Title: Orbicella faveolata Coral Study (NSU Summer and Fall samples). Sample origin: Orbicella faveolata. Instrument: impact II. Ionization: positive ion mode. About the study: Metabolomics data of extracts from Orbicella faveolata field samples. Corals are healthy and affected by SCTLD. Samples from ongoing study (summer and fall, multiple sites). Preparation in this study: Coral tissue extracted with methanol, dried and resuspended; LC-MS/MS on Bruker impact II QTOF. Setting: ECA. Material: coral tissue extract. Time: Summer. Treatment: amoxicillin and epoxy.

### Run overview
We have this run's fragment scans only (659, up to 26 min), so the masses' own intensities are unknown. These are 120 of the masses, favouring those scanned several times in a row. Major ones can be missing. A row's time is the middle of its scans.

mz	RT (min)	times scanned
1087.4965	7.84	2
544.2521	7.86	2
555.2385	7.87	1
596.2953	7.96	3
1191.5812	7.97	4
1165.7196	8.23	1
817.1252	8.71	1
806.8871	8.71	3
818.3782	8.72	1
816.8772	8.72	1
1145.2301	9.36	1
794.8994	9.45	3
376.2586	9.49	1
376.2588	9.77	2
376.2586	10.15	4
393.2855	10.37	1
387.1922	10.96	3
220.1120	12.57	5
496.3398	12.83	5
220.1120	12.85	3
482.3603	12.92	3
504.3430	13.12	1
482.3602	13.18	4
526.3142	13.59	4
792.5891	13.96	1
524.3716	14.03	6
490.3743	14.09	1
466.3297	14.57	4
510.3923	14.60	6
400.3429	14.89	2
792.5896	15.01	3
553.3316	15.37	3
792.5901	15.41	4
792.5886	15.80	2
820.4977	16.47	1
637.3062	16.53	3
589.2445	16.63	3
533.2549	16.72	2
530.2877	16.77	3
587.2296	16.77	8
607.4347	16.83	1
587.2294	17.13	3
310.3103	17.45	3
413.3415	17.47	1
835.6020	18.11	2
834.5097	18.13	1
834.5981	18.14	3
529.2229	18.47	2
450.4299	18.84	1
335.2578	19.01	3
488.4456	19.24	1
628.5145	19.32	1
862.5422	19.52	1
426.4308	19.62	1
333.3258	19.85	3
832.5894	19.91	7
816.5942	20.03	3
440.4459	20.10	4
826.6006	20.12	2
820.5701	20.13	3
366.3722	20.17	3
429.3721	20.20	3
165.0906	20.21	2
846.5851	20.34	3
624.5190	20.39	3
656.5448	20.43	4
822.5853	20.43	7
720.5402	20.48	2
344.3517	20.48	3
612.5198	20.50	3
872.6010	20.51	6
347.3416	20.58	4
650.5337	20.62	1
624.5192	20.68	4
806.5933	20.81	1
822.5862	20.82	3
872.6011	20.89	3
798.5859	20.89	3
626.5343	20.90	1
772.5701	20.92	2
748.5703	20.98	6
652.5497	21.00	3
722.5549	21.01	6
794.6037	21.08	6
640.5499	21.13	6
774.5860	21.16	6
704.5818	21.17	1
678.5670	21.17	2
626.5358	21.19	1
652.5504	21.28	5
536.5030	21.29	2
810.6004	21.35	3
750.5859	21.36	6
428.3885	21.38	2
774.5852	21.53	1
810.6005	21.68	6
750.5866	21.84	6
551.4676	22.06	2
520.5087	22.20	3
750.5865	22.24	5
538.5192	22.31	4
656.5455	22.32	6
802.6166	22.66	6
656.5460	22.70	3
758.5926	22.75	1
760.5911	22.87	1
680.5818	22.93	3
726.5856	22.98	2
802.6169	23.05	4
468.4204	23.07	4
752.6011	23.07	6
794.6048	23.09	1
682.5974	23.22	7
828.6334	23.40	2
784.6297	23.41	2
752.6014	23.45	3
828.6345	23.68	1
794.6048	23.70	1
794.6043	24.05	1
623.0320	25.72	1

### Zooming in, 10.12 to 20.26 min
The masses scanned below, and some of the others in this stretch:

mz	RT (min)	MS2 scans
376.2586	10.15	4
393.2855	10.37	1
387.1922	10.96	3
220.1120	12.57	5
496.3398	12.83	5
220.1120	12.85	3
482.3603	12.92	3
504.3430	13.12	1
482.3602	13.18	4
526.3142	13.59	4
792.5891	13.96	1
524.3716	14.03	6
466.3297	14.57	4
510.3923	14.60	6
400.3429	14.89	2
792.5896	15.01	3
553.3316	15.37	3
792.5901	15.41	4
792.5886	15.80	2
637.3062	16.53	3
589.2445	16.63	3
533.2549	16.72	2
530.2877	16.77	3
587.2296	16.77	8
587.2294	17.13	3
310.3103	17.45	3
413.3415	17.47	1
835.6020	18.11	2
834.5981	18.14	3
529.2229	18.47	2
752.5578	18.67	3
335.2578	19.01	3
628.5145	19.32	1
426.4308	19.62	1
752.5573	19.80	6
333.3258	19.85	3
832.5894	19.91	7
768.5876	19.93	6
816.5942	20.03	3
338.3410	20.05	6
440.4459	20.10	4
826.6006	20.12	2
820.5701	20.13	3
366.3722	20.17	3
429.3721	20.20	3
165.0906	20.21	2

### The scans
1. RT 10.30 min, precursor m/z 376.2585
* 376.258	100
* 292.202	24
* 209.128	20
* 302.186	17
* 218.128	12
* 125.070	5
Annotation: C21H34N3O3+; most likely C21H33N3O3 as [M+H]+. No structure assigned.
Fragment ions: m/z 376.258 precursor | m/z 302.186 C17H24N3O2+ loss of C4H10O | m/z 292.202 C16H26N3O2+ loss of C5H8O | m/z 218.128 C12H16N3O+ loss of C9H18O2 | m/z 209.128 C11H17N2O2+ loss of C10H17NO | m/z 125.070 C6H9N2O+
Ranked candidates for C21H33N3O3 [M+H]+: CC(C)(C)C(=O)Nc1cc(NC(=O)C(C)(C)C)cc(NC(=O)C(C)(C)C)c1, p=0.53 | N-[3,5-bis(2-methylbutanoylamino)phenyl]-2-methylbutanamide, CCC(C)C(=O)Nc1cc(NC(=O)C(C)CC)cc(NC(=O)C(C)CC)c1, p=0.06 | N-[3,5-bis(3-methylbutanoylamino)phenyl]-3-methylbutanamide, CC(C)CC(=O)Nc1cc(NC(=O)CC(C)C)cc(NC(=O)CC(C)C)c1, p=0.03 | other, p=0.38

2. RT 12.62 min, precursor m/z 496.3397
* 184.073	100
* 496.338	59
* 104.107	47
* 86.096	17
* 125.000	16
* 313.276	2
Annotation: Lipid: LPC 16:0 (C24H50NO7P, [M+H]+). The spectrum gives chain length, not branching or attachment site.
Fragment ions: m/z 496.338 precursor | m/z 184.073 C5H15NO4P+ | m/z 125.000 C2H6O4P+ | m/z 104.107 C5H14NO+ | m/z 86.096 C5H12N+

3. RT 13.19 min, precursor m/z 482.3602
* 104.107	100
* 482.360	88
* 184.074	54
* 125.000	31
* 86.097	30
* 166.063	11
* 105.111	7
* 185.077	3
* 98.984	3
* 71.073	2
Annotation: [M+H]+ of LPC O-16:0, C24H52NO6P; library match, given at the level the spectrum supports.
Fragment ions: m/z 482.360 precursor | m/z 184.074 C5H15NO4P+ | m/z 166.063 C5H13NO3P+ | m/z 125.000 C2H6O4P+ | m/z 104.107 C5H14NO+ | m/z 98.984 H4O4P+ | m/z 86.097 C5H12N+

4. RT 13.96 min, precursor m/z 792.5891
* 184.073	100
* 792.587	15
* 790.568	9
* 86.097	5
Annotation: C46H83NO7P+; most likely C46H82NO7P as [M+H]+. No structure assigned.
Fragment ions: m/z 792.587 precursor | m/z 184.073 C5H15NO4P+ | m/z 86.097 C5H12N+

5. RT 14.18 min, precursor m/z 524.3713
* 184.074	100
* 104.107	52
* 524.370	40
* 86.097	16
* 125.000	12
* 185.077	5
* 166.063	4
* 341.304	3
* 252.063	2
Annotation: Fragments are those of a lysophosphatidylcholine. Mass fits LPC 18:0, C26H54NO7P, as [M+H]+.
Fragment ions: m/z 524.370 precursor | m/z 184.074 C5H15NO4P+ | m/z 125.000 C2H6O4P+ | m/z 104.107 C5H14NO+ | m/z 86.097 C5H12N+

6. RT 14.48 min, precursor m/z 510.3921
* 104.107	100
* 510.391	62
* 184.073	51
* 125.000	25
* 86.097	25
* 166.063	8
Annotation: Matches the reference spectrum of LPC O-18:0: C26H56NO6P, ion [M+H]+. The spectrum gives chain length, not branching or attachment site.
Fragment ions: m/z 510.391 precursor | m/z 184.073 C5H15NO4P+ | m/z 166.063 C5H13NO3P+ | m/z 125.000 C2H6O4P+ | m/z 104.107 C5H14NO+ | m/z 86.097 C5H12N+

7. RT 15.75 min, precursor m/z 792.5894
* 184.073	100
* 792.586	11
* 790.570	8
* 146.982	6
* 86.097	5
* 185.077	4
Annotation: C46H83NO7P+; most likely C46H82NO7P as [M+H]+. No structure assigned.
Fragment ions: m/z 792.586 precursor | m/z 184.073 C5H15NO4P+ | m/z 86.097 C5H12N+

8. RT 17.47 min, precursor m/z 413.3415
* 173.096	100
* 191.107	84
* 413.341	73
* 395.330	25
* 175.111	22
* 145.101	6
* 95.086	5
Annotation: Ion formula C28H45O2+; adduct and structure open. Likely class: Steroids and steroid derivatives.
Fragment ions: m/z 413.341 precursor | m/z 395.330 C28H43O+ loss of H2O | m/z 191.107 C12H15O2+ | m/z 175.111 C12H15O+ | m/z 173.096 C12H13O+ | m/z 145.101 C11H13+ | m/z 95.086 C7H11+

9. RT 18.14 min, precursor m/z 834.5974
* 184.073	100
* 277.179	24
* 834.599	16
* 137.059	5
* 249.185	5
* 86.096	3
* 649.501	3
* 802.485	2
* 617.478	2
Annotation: Level 3: PC 40:6 | C48H84NO8P | [M+H]+.
Fragment ions: m/z 834.599 precursor | m/z 277.179 C17H25O3+ | m/z 249.185 C16H25O2+ | m/z 184.073 C5H15NO4P+ | m/z 137.059 C8H9O2+

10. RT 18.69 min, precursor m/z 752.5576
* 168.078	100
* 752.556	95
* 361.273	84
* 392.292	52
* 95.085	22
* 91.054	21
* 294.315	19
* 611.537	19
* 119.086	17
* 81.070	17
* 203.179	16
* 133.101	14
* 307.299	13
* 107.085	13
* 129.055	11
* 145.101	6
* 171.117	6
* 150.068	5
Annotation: C43H79NO7P+; most likely C43H78NO7P as [M+H]+. No structure assigned.
Fragment ions: m/z 752.556 precursor | m/z 611.537 C41H71O3+ loss of C2H8NO4P | m/z 392.292 C20H43NO4P+ | m/z 361.273 C23H37O3+ | m/z 307.299 C21H39O+ | m/z 294.315 C20H40N+ | m/z 203.179 C15H23+ | m/z 171.117 C13H15+ | m/z 168.078 C5H15NO3P+ | m/z 145.101 C11H13+ | m/z 133.101 C10H13+ | m/z 129.055 C6H9O3+ | m/z 119.086 C9H11+ | m/z 107.085 C8H11+ | m/z 95.085 C7H11+ | m/z 91.054 C7H7+ | m/z 81.070 C6H9+

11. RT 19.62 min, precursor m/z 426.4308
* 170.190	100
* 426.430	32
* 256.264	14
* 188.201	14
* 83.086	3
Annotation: C27H56NO2+; most likely C27H55NO2 as [M+H]+. No structure assigned.
Fragment ions: m/z 426.430 precursor | m/z 256.264 C16H34NO+ loss of C11H22O | m/z 188.201 C11H26NO+ | m/z 170.190 C11H24N+

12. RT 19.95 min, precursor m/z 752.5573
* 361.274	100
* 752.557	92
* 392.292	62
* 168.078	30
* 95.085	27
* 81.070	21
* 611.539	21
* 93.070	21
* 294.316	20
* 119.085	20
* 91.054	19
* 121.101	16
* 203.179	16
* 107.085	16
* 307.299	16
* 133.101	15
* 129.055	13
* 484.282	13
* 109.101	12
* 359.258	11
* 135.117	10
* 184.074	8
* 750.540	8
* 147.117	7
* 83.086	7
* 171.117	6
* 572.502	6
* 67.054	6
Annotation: Ion formula C43H79NO7P+; adduct and structure open. Likely class: Glycerophospholipids.
Fragment ions: m/z 752.557 precursor | m/z 611.539 C41H71O3+ loss of C2H8NO4P | m/z 572.502 C37H66NO3+ loss of C6H13O4P | m/z 484.282 C25H43NO6P+ | m/z 392.292 C20H43NO4P+ | m/z 361.274 C23H37O3+ | m/z 359.258 C23H35O3+ | m/z 307.299 C21H39O+ | m/z 294.316 C20H40N+ | m/z 203.179 C15H23+ | m/z 184.074 C5H15NO4P+ | m/z 171.117 C13H15+ | m/z 168.078 C5H15NO3P+ | m/z 147.117 C11H15+ | m/z 135.117 C10H15+ | m/z 133.101 C10H13+ | m/z 129.055 C6H9O3+ | m/z 121.101 C9H13+ | m/z 119.085 C9H11+ | m/z 109.101 C8H13+ | m/z 107.085 C8H11+ | m/z 95.085 C7H11+ | m/z 93.070 C7H9+ | m/z 91.054 C7H7+ | m/z 83.086 C6H11+ | m/z 81.070 C6H9+ | m/z 67.054 C5H7+

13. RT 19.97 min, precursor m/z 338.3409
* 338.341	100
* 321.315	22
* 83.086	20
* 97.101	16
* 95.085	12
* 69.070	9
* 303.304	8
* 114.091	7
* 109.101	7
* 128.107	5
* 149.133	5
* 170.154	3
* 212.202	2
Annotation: Level 3: C22H43NO | [M+H]+ | FA 22:1 amide or isomer.
Fragment ions: m/z 338.341 precursor | m/z 321.315 C22H41O+ loss of NH3 | m/z 303.304 C22H39+ loss of H2O + NH3 | m/z 149.133 C11H17+ | m/z 114.091 C6H12NO+ | m/z 109.101 C8H13+ | m/z 97.101 C7H13+ | m/z 95.085 C7H11+ | m/z 83.086 C6H11+ | m/z 69.070 C5H9+

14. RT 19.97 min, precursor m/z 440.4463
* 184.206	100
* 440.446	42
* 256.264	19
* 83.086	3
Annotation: C28H58NO2+; most likely C28H57NO2 as [M+H]+. No structure assigned.
Fragment ions: m/z 440.446 precursor | m/z 256.264 C16H34NO+ loss of C12H24O | m/z 184.206 C12H26N+

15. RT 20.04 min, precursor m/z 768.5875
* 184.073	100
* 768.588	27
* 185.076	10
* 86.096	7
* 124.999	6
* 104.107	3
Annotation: Lipid: PC O-36:4 (C44H82NO7P, [M+H]+).
Fragment ions: m/z 768.588 precursor | m/z 184.073 C5H15NO4P+ | m/z 124.999 C2H6O4P+ | m/z 86.096 C5H12N+

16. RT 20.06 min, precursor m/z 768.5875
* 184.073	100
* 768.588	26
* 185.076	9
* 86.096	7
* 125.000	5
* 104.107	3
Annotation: Level 3: PC O-36:4 | C44H82NO7P | [M+H]+.
Fragment ions: m/z 768.588 precursor | m/z 184.073 C5H15NO4P+ | m/z 125.000 C2H6O4P+ | m/z 86.096 C5H12N+

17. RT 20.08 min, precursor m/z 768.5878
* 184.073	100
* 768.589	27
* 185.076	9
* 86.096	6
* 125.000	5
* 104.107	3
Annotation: [M+H]+ of PC O-36:4, C44H82NO7P (rule-based lipid annotation).
Fragment ions: m/z 768.589 precursor | m/z 184.073 C5H15NO4P+ | m/z 125.000 C2H6O4P+ | m/z 86.096 C5H12N+

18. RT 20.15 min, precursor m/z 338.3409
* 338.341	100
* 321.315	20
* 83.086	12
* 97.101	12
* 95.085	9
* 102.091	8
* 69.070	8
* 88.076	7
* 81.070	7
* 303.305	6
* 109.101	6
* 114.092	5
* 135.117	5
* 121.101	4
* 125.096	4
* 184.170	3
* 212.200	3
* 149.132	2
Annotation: Tentative: FA 22:1 amide (C22H43NO, [M+H]+).
Fragment ions: m/z 338.341 precursor | m/z 321.315 C22H41O+ loss of NH3 | m/z 303.305 C22H39+ loss of H2O + NH3 | m/z 149.132 C11H17+ | m/z 135.117 C10H15+ | m/z 121.101 C9H13+ | m/z 114.092 C6H12NO+ | m/z 109.101 C8H13+ | m/z 97.101 C7H13+ | m/z 95.085 C7H11+ | m/z 83.086 C6H11+ | m/z 81.070 C6H9+ | m/z 69.070 C5H9+

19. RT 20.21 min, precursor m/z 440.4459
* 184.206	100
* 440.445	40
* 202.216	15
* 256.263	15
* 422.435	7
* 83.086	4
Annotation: C28H58NO2+; most likely C28H57NO2 as [M+H]+. No structure assigned.
Fragment ions: m/z 440.445 precursor | m/z 422.435 C28H56NO+ loss of H2O | m/z 256.263 C16H34NO+ loss of C12H24O | m/z 202.216 C12H28NO+ | m/z 184.206 C12H26N+

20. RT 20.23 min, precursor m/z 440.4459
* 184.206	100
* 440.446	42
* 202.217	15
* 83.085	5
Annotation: Ion formula C28H58NO2+; adduct and structure open.
Fragment ions: m/z 440.446 precursor | m/z 202.217 C12H28NO+ | m/z 184.206 C12H26N+ | m/z 83.085 C6H11+
Ranked candidates for C28H57NO2 [M+H]+: 6-(hexylamino)hexyl 2-hexyldecanoate, CCCCCCCCC(CCCCCC)C(=O)OCCCCCCNCCCCCC, p=0.06 | 6-(dipropylamino)hexyl 2-hexyldecanoate, CCCCCCCCC(CCCCCC)C(=O)OCCCCCCN(CCC)CCC, p=0.05 | (dodecylamino) hexadecanoate, CCCCCCCCCCCCCCCC(=O)ONCCCCCCCCCCCC, p=0.04 | other, p=0.85

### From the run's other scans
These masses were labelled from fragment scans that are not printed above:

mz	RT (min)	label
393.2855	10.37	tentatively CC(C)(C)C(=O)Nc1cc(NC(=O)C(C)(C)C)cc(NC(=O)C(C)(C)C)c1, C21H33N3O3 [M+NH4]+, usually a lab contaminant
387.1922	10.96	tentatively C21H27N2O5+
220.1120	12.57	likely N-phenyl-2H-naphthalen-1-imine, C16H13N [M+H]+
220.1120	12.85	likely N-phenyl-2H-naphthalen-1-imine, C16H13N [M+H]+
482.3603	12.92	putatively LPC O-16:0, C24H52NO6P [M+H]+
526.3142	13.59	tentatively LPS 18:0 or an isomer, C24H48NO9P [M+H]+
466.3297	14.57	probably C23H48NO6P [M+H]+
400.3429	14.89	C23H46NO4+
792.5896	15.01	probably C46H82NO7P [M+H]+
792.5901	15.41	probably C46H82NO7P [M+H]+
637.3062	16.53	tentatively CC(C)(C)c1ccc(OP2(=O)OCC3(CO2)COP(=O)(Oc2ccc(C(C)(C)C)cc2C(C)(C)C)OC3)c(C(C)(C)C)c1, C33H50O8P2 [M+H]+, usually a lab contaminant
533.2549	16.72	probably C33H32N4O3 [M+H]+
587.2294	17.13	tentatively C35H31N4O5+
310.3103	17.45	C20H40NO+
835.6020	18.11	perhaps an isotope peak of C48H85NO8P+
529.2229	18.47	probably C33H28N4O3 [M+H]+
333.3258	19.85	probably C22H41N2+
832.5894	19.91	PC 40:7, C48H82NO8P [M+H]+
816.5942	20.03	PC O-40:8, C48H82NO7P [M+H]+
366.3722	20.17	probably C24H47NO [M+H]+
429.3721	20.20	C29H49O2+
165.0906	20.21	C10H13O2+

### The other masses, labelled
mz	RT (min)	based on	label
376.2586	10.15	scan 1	probably C21H33N3O3 [M+H]+
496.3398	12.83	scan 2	LPC 16:0, C24H50NO7P [M+H]+
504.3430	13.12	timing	probably [M+Na]+ of the molecule that gives 482.3602 (putatively LPC O-16:0)
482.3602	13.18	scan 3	putatively LPC O-16:0, C24H52NO6P [M+H]+
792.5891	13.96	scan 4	probably C46H82NO7P [M+H]+
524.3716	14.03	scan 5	LPC 18:0, C26H54NO7P [M+H]+
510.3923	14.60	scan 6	putatively LPC O-18:0, C26H56NO6P [M+H]+
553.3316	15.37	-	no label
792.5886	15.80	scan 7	probably C46H82NO7P [M+H]+
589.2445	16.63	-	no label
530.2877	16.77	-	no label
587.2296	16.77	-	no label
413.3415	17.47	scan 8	C28H45O2+
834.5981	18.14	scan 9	PC 40:6, C48H84NO8P [M+H]+
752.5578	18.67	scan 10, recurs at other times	probably C43H78NO7P [M+H]+ (perhaps background, or a peak's tail)
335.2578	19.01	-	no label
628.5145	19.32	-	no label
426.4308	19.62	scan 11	probably C27H55NO2 [M+H]+
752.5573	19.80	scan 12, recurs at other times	C43H79NO7P+ (perhaps background, or a peak's tail)
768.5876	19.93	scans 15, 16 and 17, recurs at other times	PC O-36:4, C44H82NO7P [M+H]+ (perhaps background, or a peak's tail)
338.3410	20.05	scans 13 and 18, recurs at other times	tentatively FA 22:1 amide or an isomer, C22H43NO [M+H]+, usually a lab contaminant (perhaps background, or a peak's tail)
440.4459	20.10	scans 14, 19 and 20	probably C28H57NO2 [M+H]+
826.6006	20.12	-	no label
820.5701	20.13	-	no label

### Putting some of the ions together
- At 13.18 min, 2 masses probably come from one molecule, putatively LPC O-16:0 (C24H52NO6P): 482.3602 [M+H]+ and 504.3430 [M+Na]+.